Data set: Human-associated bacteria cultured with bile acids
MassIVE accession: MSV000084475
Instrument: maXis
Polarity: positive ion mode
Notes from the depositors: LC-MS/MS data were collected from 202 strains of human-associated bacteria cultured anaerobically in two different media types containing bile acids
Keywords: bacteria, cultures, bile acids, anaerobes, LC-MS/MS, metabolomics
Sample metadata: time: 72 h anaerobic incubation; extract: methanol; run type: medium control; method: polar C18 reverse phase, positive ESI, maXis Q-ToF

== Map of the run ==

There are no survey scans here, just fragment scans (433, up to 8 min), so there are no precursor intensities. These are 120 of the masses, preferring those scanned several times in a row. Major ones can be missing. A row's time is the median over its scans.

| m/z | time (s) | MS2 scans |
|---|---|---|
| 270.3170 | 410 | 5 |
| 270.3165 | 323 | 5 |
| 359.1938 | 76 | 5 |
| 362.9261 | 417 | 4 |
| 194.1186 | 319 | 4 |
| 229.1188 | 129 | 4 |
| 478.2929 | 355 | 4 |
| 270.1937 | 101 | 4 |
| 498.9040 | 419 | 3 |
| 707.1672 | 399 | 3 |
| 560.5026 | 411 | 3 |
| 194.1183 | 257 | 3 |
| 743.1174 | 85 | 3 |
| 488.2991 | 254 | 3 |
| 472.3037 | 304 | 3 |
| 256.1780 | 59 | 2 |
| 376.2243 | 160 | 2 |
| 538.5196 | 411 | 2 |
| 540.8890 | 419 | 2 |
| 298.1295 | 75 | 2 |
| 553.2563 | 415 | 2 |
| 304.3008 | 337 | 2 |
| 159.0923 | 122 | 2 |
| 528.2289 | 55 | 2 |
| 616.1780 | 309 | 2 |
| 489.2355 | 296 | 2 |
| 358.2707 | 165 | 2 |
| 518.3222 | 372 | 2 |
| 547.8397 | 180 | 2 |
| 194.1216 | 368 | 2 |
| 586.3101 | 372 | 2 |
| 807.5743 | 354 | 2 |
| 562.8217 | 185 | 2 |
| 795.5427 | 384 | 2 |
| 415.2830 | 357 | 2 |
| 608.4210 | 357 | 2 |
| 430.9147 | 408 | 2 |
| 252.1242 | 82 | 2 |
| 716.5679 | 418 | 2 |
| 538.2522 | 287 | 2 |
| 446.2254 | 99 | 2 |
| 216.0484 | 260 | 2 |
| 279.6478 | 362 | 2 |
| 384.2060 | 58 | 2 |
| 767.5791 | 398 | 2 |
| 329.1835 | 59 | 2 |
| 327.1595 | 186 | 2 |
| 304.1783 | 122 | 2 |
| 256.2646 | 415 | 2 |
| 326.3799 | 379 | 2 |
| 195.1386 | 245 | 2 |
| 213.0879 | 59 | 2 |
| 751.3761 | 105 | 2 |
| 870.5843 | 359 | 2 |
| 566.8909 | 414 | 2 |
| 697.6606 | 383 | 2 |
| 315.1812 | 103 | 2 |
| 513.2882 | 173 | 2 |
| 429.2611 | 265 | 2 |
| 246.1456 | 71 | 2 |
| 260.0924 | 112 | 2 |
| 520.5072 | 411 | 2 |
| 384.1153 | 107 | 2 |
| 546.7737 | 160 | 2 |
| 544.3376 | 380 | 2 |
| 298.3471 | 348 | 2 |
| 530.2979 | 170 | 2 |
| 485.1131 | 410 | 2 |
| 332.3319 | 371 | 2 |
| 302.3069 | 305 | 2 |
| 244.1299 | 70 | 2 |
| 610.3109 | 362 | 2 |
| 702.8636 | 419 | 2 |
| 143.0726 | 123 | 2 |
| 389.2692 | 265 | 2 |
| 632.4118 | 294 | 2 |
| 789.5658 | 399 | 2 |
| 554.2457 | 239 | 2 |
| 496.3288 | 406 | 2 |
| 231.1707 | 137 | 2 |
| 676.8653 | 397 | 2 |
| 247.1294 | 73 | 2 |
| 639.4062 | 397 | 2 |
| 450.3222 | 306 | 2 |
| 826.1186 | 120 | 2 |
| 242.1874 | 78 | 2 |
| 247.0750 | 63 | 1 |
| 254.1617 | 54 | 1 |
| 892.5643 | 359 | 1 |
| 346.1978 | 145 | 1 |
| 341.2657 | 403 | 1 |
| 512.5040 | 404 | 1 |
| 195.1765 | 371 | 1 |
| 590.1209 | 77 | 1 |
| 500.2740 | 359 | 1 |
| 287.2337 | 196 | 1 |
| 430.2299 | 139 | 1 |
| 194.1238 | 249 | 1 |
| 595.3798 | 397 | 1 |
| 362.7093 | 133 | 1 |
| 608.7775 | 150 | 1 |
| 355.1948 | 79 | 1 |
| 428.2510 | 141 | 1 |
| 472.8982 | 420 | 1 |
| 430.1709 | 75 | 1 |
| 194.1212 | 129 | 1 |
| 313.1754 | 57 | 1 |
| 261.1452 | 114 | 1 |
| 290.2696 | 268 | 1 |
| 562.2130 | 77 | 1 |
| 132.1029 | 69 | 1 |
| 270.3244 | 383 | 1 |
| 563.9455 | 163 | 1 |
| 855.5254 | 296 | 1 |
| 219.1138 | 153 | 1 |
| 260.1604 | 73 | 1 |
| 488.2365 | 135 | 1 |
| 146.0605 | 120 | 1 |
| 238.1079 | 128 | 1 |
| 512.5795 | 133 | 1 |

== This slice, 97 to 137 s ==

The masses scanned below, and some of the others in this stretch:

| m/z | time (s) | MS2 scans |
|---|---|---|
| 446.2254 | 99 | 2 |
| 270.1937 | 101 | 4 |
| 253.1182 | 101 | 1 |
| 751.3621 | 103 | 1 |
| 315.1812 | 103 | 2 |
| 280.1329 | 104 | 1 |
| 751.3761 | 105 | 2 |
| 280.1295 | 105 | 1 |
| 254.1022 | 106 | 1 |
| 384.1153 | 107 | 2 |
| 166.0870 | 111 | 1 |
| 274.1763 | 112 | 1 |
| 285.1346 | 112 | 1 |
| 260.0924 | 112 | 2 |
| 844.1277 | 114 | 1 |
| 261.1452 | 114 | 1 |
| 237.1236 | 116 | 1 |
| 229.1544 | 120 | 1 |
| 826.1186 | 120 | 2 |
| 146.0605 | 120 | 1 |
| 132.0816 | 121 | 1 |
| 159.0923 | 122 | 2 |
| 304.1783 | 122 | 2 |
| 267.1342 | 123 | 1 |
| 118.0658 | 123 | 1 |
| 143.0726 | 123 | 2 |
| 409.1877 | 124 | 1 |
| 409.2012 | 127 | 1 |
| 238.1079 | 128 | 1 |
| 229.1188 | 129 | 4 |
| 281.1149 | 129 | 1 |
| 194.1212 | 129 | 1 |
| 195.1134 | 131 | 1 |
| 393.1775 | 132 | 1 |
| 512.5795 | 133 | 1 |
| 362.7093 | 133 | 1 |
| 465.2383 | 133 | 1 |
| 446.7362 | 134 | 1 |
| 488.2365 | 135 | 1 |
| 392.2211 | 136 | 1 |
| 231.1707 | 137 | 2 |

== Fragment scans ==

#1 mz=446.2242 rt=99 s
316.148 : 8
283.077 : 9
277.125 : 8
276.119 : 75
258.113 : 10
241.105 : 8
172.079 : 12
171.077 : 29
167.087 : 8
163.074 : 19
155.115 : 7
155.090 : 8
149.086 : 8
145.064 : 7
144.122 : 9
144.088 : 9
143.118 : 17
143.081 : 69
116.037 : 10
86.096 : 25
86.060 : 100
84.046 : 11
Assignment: C18H32N5O8+; most likely C18H31N5O8 as [M+H]+. No structure assigned. A better scan would help confirm this. Estimated probability 0.81.
Peak assignments: m/z 316.148 C8H22N5O8+ loss of C10H10; m/z 276.119 C10H18N3O6+ loss of C8H14N2O2; m/z 258.113 C15H16NO3+; m/z 241.105 C7H17N2O7+; m/z 171.077 C7H11N2O3+; m/z 167.087 C13H11+; m/z 163.074 C8H9N3O+•; m/z 86.096 C5H12N+; m/z 86.060 C4H8NO+

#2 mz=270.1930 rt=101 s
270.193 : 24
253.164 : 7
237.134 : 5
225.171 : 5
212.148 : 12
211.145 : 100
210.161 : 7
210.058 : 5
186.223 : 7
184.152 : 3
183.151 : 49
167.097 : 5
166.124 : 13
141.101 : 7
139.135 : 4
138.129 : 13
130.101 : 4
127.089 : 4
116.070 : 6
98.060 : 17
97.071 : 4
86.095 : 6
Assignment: [M+H]+ of C12H23N5O2; a weak lead is cyclo(L-Leu-Arg), CC(C)CC1NC(=O)C(CCCNC(=N)N)NC1=O or something close to it. Estimated probability 0.59. Class: Carboxylic acids and derivatives.
Peak assignments: m/z 270.193 C12H24N5O2+ (precursor); m/z 211.145 C11H19N2O2+ loss of CH5N3; m/z 210.161 C11H20N3O+ loss of CH4N2O; m/z 183.151 C10H19N2O+ loss of C2H5N3O; m/z 166.124 C10H16NO+ loss of C2H8N4O; m/z 138.129 C9H16N+ loss of C3H8N4O2; m/z 98.060 C5H8NO+ loss of C7H16N4O

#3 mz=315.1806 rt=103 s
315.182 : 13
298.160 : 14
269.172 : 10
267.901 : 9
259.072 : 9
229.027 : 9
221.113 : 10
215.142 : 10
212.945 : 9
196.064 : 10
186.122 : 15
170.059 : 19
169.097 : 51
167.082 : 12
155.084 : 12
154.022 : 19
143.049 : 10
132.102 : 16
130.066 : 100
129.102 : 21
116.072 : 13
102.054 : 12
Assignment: C17H23N4O2+; most likely C17H22N4O2 as [M+H]+. No structure assigned. A better scan would help confirm this. Estimated probability 0.74.
Peak assignments: m/z 315.182 C17H23N4O2+ (precursor); m/z 215.142 C13H17N3+•; m/z 170.059 C9H6N4+•; m/z 167.082 C8H11N2O2+ loss of C9H12N2; m/z 130.066 C9H8N+ loss of C8H15N3O2; m/z 116.072 C5H10NO2+ loss of C12H13N3

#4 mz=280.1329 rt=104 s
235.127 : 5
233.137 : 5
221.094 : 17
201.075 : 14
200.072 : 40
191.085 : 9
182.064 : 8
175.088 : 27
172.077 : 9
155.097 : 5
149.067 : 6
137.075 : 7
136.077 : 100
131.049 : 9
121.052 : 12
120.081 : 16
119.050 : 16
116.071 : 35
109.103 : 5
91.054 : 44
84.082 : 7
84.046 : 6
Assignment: Ion formula probably C18H18NO2+. Estimated probability 0.55.
Peak assignments: m/z 200.072 C12H10NO2+ loss of C6H8; m/z 172.077 C11H10NO+ loss of C7H8O; m/z 136.077 C8H10NO+ loss of C10H8O; m/z 131.049 C9H7O+ loss of C9H11NO; m/z 120.081 C8H10N+ loss of C10H8O2; m/z 119.050 C8H7O+ loss of C10H11NO; m/z 116.071 C5H10NO2+ loss of C13H8

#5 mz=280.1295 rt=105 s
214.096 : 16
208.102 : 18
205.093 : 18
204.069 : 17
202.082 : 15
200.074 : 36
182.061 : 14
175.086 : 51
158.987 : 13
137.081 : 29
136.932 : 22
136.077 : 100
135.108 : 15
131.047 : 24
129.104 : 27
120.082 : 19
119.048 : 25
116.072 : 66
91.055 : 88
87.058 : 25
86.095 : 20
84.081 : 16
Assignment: C13H18N3O4+; most likely C13H17N3O4 as [M+H]+. No structure assigned. Estimated probability 0.73.
Peak assignments: m/z 214.096 C9H14N2O4+•; m/z 182.061 C12H8NO+; m/z 136.077 C8H10NO+ loss of C5H8N2O3; m/z 131.047 C4H7N2O3+ loss of C9H11NO; m/z 129.104 C6H13N2O+ loss of C7H5NO3; m/z 120.082 C8H10N+ loss of C5H8N2O4; m/z 119.048 C6H5N3+•; m/z 116.072 C5H10NO2+ loss of C8H8N2O2; m/z 91.055 C7H7+ loss of C6H11N3O4; m/z 84.081 C5H10N+ loss of C8H8N2O4
Structure candidates for C13H17N3O4 [M+H]+, most likely first: asparaginyl-phenylalanine, NC(=O)CC(N)C(=O)NC(Cc1ccccc1)C(=O)O (5%); NC(Cc1ccc(O)cc1)C(=O)NCC(=O)NCC=O (4%); 3,6-diamino-7-(4-hydroxyphenyl)-4,5-dioxoheptanamide, NC(=O)CC(N)C(=O)C(=O)C(N)Cc1ccc(O)cc1 (4%); not listed (87%)

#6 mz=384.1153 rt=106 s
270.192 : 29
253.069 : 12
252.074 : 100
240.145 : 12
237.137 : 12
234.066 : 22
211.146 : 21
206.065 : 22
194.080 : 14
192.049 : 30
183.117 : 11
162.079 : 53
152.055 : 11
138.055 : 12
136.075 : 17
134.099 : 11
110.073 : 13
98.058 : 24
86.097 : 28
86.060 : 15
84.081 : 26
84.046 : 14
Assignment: Tentatively S-N6-succinyladenosine, O=C(O)CC(Nc1ncnc2c1ncn2C1OC(CO)C(O)C1O)C(=O)O (C14H17N5O8, [M+H]+). Estimated probability 0.51. Class: Purine nucleosides.
Peak assignments: m/z 253.069 C7H13N2O8+ loss of C7H5N3; m/z 252.074 C9H10N5O4+ loss of C5H8O4; m/z 237.137 C11H17N4O2+ loss of C3HNO6; m/z 234.066 C11H10N2O4+•; m/z 162.079 C7H8N5+; m/z 138.055 C7H8NO2+; m/z 136.075 C6H8N4+•; m/z 110.073 C5H8N3+; m/z 86.097 C5H12N+; m/z 86.060 C4H8NO+; m/z 84.081 C5H10N+
Structure candidates for C14H17N5O8 [M+H]+, most likely first: S-N6-succinyladenosine, O=C(O)CC(Nc1ncnc2c1ncn2C1OC(CO)C(O)C1O)C(=O)O (51%); Nc1nc2c(c(=O)[nH]1)n(CC=CC(=O)O)c(=O)n2C1OC(CO)C(O)C1O (6%); O=C(O)CN(CC(=O)O)c1ncnc2c1ncn2C1OC(CO)C(O)C1O (3%); not listed (40%)

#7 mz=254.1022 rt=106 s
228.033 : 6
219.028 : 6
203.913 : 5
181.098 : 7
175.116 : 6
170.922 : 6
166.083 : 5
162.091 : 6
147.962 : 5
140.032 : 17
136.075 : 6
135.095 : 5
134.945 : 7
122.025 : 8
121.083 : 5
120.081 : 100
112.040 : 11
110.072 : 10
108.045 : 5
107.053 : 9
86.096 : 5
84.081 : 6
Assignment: C12H16NO5+; most likely C12H15NO5 as [M+H]+. No structure assigned. Estimated probability 0.74. Class: Carboxylic acids and derivatives.
Peak assignments: m/z 122.025 C6H4NO2+ loss of C6H12O3; m/z 120.081 C8H10N+ loss of C4H6O5; m/z 112.040 C5H6NO2+ loss of C7H10O3; m/z 108.045 C6H6NO+ loss of C6H10O4; m/z 84.081 C5H10N+ loss of C7H6O5

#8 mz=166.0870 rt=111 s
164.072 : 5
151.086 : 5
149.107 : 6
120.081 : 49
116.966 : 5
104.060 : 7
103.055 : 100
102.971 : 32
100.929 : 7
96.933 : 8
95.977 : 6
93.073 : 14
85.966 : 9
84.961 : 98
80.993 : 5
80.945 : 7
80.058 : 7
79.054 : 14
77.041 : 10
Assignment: Likely Phenylalanine, NC(Cc1ccccc1)C(=O)O (C9H11NO2, [M+H]+). A better scan would help confirm this. Estimated probability 0.75.
Peak assignments: m/z 120.081 C8H10N+ phenylalanine immonium; m/z 103.055 C8H7+ loss of CH5NO2; m/z 79.054 C6H7+ (piece *c1ccccc1)
Structure candidates for C9H11NO2 [M+H]+, most likely first: Phenylalanine, NC(Cc1ccccc1)C(=O)O (75%); not listed (25%)

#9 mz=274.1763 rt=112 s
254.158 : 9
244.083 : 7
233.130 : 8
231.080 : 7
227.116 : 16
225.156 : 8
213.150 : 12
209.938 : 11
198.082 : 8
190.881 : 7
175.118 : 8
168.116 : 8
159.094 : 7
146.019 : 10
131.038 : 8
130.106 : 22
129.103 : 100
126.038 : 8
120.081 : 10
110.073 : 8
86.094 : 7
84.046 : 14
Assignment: C12H24N3O4+; most likely C12H23N3O4 as [M+H]+. No structure assigned. A better scan would help confirm this. Estimated probability 0.75.
Peak assignments: m/z 227.116 C11H17NO4+•; m/z 129.103 C6H13N2O+ loss of C6H11NO3; m/z 120.081 C8H10N+; m/z 110.073 C5H8N3+ loss of C7H16O4

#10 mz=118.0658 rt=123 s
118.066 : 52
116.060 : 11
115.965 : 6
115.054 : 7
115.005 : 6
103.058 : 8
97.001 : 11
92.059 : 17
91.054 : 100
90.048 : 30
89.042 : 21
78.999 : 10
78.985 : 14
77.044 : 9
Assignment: Composition C8H8N+; not identified further. A better scan would help confirm this. Estimated probability 0.98.
Peak assignments: m/z 91.054 C7H7+ loss of HCN; m/z 90.048 C7H6+•

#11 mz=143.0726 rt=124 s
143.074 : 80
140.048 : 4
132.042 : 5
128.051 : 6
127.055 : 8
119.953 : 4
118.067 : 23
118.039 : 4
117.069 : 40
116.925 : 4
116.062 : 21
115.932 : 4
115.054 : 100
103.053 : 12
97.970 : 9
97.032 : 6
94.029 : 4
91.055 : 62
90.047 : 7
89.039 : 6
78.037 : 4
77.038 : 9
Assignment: Losses from the precursor: HCN to 116.062. Fragments with one fitting formula: 128.051 C9H6N+, 127.055 C10H7+, 115.054 C9H7+, 91.055 C7H7+, 89.039 C7H5+, 77.038 C6H5+. No confident formula. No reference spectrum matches.

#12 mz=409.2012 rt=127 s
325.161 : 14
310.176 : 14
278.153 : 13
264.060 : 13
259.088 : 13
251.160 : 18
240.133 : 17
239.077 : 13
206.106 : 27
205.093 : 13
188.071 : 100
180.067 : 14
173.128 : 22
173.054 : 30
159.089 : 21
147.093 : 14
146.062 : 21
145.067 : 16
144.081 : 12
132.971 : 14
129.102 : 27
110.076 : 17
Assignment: Fragments with one fitting formula: 147.093 C9H11N2+. No confident formula. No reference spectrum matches.

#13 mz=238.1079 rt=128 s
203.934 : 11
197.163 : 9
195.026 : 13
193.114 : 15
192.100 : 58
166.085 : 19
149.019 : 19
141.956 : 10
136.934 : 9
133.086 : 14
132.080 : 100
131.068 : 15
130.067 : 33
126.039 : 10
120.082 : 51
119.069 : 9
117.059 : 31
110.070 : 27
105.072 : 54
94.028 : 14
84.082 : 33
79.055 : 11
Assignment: C12H16NO4+; most likely C12H15NO4 as [M+H]+. No structure assigned.

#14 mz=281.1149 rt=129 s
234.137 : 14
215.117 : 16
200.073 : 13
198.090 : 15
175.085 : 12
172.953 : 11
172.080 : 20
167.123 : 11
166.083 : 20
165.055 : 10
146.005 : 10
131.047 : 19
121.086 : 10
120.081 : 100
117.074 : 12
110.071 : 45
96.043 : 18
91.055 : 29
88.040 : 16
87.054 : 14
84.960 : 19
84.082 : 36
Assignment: Composition C13H17N2O5+; not identified further. A better scan would help confirm this.

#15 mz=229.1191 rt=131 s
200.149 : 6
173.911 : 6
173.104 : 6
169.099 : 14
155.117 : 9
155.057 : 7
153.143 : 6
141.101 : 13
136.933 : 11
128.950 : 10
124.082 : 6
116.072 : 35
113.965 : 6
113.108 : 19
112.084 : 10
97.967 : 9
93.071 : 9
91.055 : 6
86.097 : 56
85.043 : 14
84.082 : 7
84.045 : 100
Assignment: C10H17N2O4+; most likely C10H16N2O4 as [M+H]+. No structure assigned. Estimated probability 0.73. Class: Carboxylic acids and derivatives. A better scan would help confirm this.
Peak assignments: m/z 169.099 C8H13N2O2+ loss of C2H4O2; m/z 116.072 C5H10NO2+ loss of C5H7NO2; m/z 113.108 C6H13N2+ loss of C4H4O4; m/z 93.071 C7H9+ loss of C3H8N2O4; m/z 91.055 C7H7+ loss of C3H10N2O4; m/z 86.097 C5H12N+ loss of C5H5NO4; m/z 84.082 C5H10N+ loss of C5H7NO4; m/z 84.045 C4H6NO+ loss of C6H11NO3

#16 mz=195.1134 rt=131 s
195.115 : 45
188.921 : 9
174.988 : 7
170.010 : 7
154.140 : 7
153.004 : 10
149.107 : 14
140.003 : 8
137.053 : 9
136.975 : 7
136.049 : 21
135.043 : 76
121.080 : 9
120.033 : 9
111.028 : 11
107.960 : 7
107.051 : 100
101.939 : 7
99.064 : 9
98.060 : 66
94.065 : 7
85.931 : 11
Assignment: Composition C10H15N2O2+; not identified further. A better scan would help confirm this.

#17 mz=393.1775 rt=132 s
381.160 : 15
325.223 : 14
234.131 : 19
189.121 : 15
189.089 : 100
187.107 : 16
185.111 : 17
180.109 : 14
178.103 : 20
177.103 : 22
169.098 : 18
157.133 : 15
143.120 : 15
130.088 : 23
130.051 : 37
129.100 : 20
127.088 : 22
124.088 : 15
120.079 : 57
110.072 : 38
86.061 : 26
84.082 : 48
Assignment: Ion formula probably C18H25N4O6+. Estimated probability 0.53.
Peak assignments: m/z 189.089 C7H13N2O4+; m/z 177.103 C10H13N2O+; m/z 169.098 C8H13N2O2+; m/z 130.051 C5H8NO3+; m/z 127.088 C6H11N2O+; m/z 124.088 C6H10N3+; m/z 110.072 C5H8N3+; m/z 86.061 C4H8NO+; m/z 84.082 C5H10N+

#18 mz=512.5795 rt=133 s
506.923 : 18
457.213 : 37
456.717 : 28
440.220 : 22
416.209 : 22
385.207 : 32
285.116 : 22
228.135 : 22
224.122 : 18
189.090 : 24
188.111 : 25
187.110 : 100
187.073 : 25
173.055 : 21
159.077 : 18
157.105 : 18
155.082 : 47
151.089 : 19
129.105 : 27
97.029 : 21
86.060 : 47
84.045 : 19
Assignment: Fragments with one fitting formula: 159.077 C6H11N2O3+, 86.060 C4H8NO+, 84.045 C4H6NO+. No confident formula. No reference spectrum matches.

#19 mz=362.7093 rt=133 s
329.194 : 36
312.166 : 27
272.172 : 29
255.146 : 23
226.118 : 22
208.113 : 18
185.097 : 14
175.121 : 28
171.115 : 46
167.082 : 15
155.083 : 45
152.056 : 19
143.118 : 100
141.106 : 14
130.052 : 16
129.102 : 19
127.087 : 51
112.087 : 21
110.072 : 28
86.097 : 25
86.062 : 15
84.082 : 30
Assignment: Fragments with one fitting formula: 112.087 C5H10N3+, 110.072 C5H8N3+, 86.097 C5H12N+. No confident formula. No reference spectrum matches.

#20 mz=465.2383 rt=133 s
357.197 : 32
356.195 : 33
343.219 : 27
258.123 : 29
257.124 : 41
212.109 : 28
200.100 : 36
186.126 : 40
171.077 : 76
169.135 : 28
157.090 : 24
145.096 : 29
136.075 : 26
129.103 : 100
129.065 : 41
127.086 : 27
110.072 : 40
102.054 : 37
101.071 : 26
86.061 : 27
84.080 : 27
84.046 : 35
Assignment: Ion formula probably C27H33N2O5+.

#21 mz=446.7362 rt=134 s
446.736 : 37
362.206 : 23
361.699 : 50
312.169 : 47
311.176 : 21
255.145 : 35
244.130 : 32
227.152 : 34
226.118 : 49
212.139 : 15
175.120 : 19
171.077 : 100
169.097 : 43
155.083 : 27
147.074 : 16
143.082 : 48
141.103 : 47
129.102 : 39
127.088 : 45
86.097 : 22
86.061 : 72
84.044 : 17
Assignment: Fragments with one fitting formula: 171.077 C7H11N2O3+, 143.082 C6H11N2O2+, 127.088 C6H11N2O+, 86.097 C5H12N+, 86.061 C4H8NO+, 84.044 C4H6NO+. No confident formula. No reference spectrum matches.

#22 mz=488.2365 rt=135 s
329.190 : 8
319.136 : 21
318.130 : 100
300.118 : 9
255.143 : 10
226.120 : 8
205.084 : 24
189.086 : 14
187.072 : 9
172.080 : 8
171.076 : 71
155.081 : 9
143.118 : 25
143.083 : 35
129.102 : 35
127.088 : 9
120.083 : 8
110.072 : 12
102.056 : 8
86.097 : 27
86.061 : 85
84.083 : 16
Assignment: C20H34N5O9+; most likely C20H33N5O9 as [M+H]+. No structure assigned. Estimated probability 0.75.
Peak assignments: m/z 318.130 C12H20N3O7+ loss of C8H14N2O2; m/z 300.118 C7H18N5O8+ loss of C13H16O; m/z 226.120 C10H16N3O3+; m/z 205.084 C7H13N2O5+; m/z 187.072 C7H11N2O4+; m/z 171.076 C5H9N5O2+•; m/z 143.083 C6H11N2O2+; m/z 129.102 C6H13N2O+; m/z 127.088 C6H11N2O+; m/z 110.072 C5H8N3+; m/z 102.056 C4H8NO2+; m/z 86.097 C5H12N+; m/z 86.061 C4H8NO+
Structure candidates for C20H33N5O9 [M+H]+, most likely first: CC(C)CC(NC(=O)CN)C(=O)N1CC(O)CC1C(=O)NCC(=O)NC(CCC(=O)O)C(=O)O (25%); CCC(C)C(NC(=O)CN)C(=O)N1CC(O)CC1C(=O)NCC(=O)NC(CCC(=O)O)C(=O)O (in silico) (3%); not listed (72%)

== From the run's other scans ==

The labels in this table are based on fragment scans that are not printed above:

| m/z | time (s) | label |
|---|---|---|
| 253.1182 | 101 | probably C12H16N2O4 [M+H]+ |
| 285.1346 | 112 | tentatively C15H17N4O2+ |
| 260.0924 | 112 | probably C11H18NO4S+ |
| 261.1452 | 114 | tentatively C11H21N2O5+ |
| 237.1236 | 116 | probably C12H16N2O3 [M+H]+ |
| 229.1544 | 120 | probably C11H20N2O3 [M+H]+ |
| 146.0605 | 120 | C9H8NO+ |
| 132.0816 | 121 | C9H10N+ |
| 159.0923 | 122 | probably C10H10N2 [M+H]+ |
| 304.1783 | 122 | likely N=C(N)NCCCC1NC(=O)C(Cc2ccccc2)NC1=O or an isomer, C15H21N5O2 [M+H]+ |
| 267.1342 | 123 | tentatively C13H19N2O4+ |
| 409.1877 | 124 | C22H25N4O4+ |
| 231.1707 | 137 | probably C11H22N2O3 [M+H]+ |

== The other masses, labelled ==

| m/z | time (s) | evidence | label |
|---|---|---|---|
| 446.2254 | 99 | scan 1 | probably C18H31N5O8 [M+H]+ |
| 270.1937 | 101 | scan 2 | tentatively cyclo(L-Leu-Arg) or an isomer, C12H23N5O2 [M+H]+ |
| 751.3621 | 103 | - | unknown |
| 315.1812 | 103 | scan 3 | probably C17H22N4O2 [M+H]+ |
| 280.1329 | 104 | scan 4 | tentatively C18H18NO2+ |
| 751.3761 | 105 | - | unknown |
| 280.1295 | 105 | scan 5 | probably C13H17N3O4 [M+H]+ |
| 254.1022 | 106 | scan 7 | probably C12H15NO5 [M+H]+ |
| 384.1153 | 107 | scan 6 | tentatively S-N6-succinyladenosine, C14H17N5O8 [M+H]+ |
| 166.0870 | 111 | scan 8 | likely Phenylalanine, C9H11NO2 [M+H]+ |
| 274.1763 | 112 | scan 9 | probably C12H23N3O4 [M+H]+ |
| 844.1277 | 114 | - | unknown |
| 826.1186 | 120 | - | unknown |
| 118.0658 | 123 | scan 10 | probably C8H8N+ |
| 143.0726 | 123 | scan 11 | unknown |
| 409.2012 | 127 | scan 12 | unknown |
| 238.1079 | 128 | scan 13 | probably C12H15NO4 [M+H]+ |
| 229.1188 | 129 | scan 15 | probably C10H16N2O4 [M+H]+ |
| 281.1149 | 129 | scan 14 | probably C13H17N2O5+ |
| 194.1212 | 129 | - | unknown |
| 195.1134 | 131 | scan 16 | probably C10H15N2O2+ |
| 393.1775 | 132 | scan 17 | tentatively C18H25N4O6+ |
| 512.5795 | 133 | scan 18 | unknown |
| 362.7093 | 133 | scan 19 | unknown |
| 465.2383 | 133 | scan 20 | tentatively C27H33N2O5+ |
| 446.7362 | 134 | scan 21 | unknown |
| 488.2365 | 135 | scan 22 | probably C20H33N5O9 [M+H]+ |
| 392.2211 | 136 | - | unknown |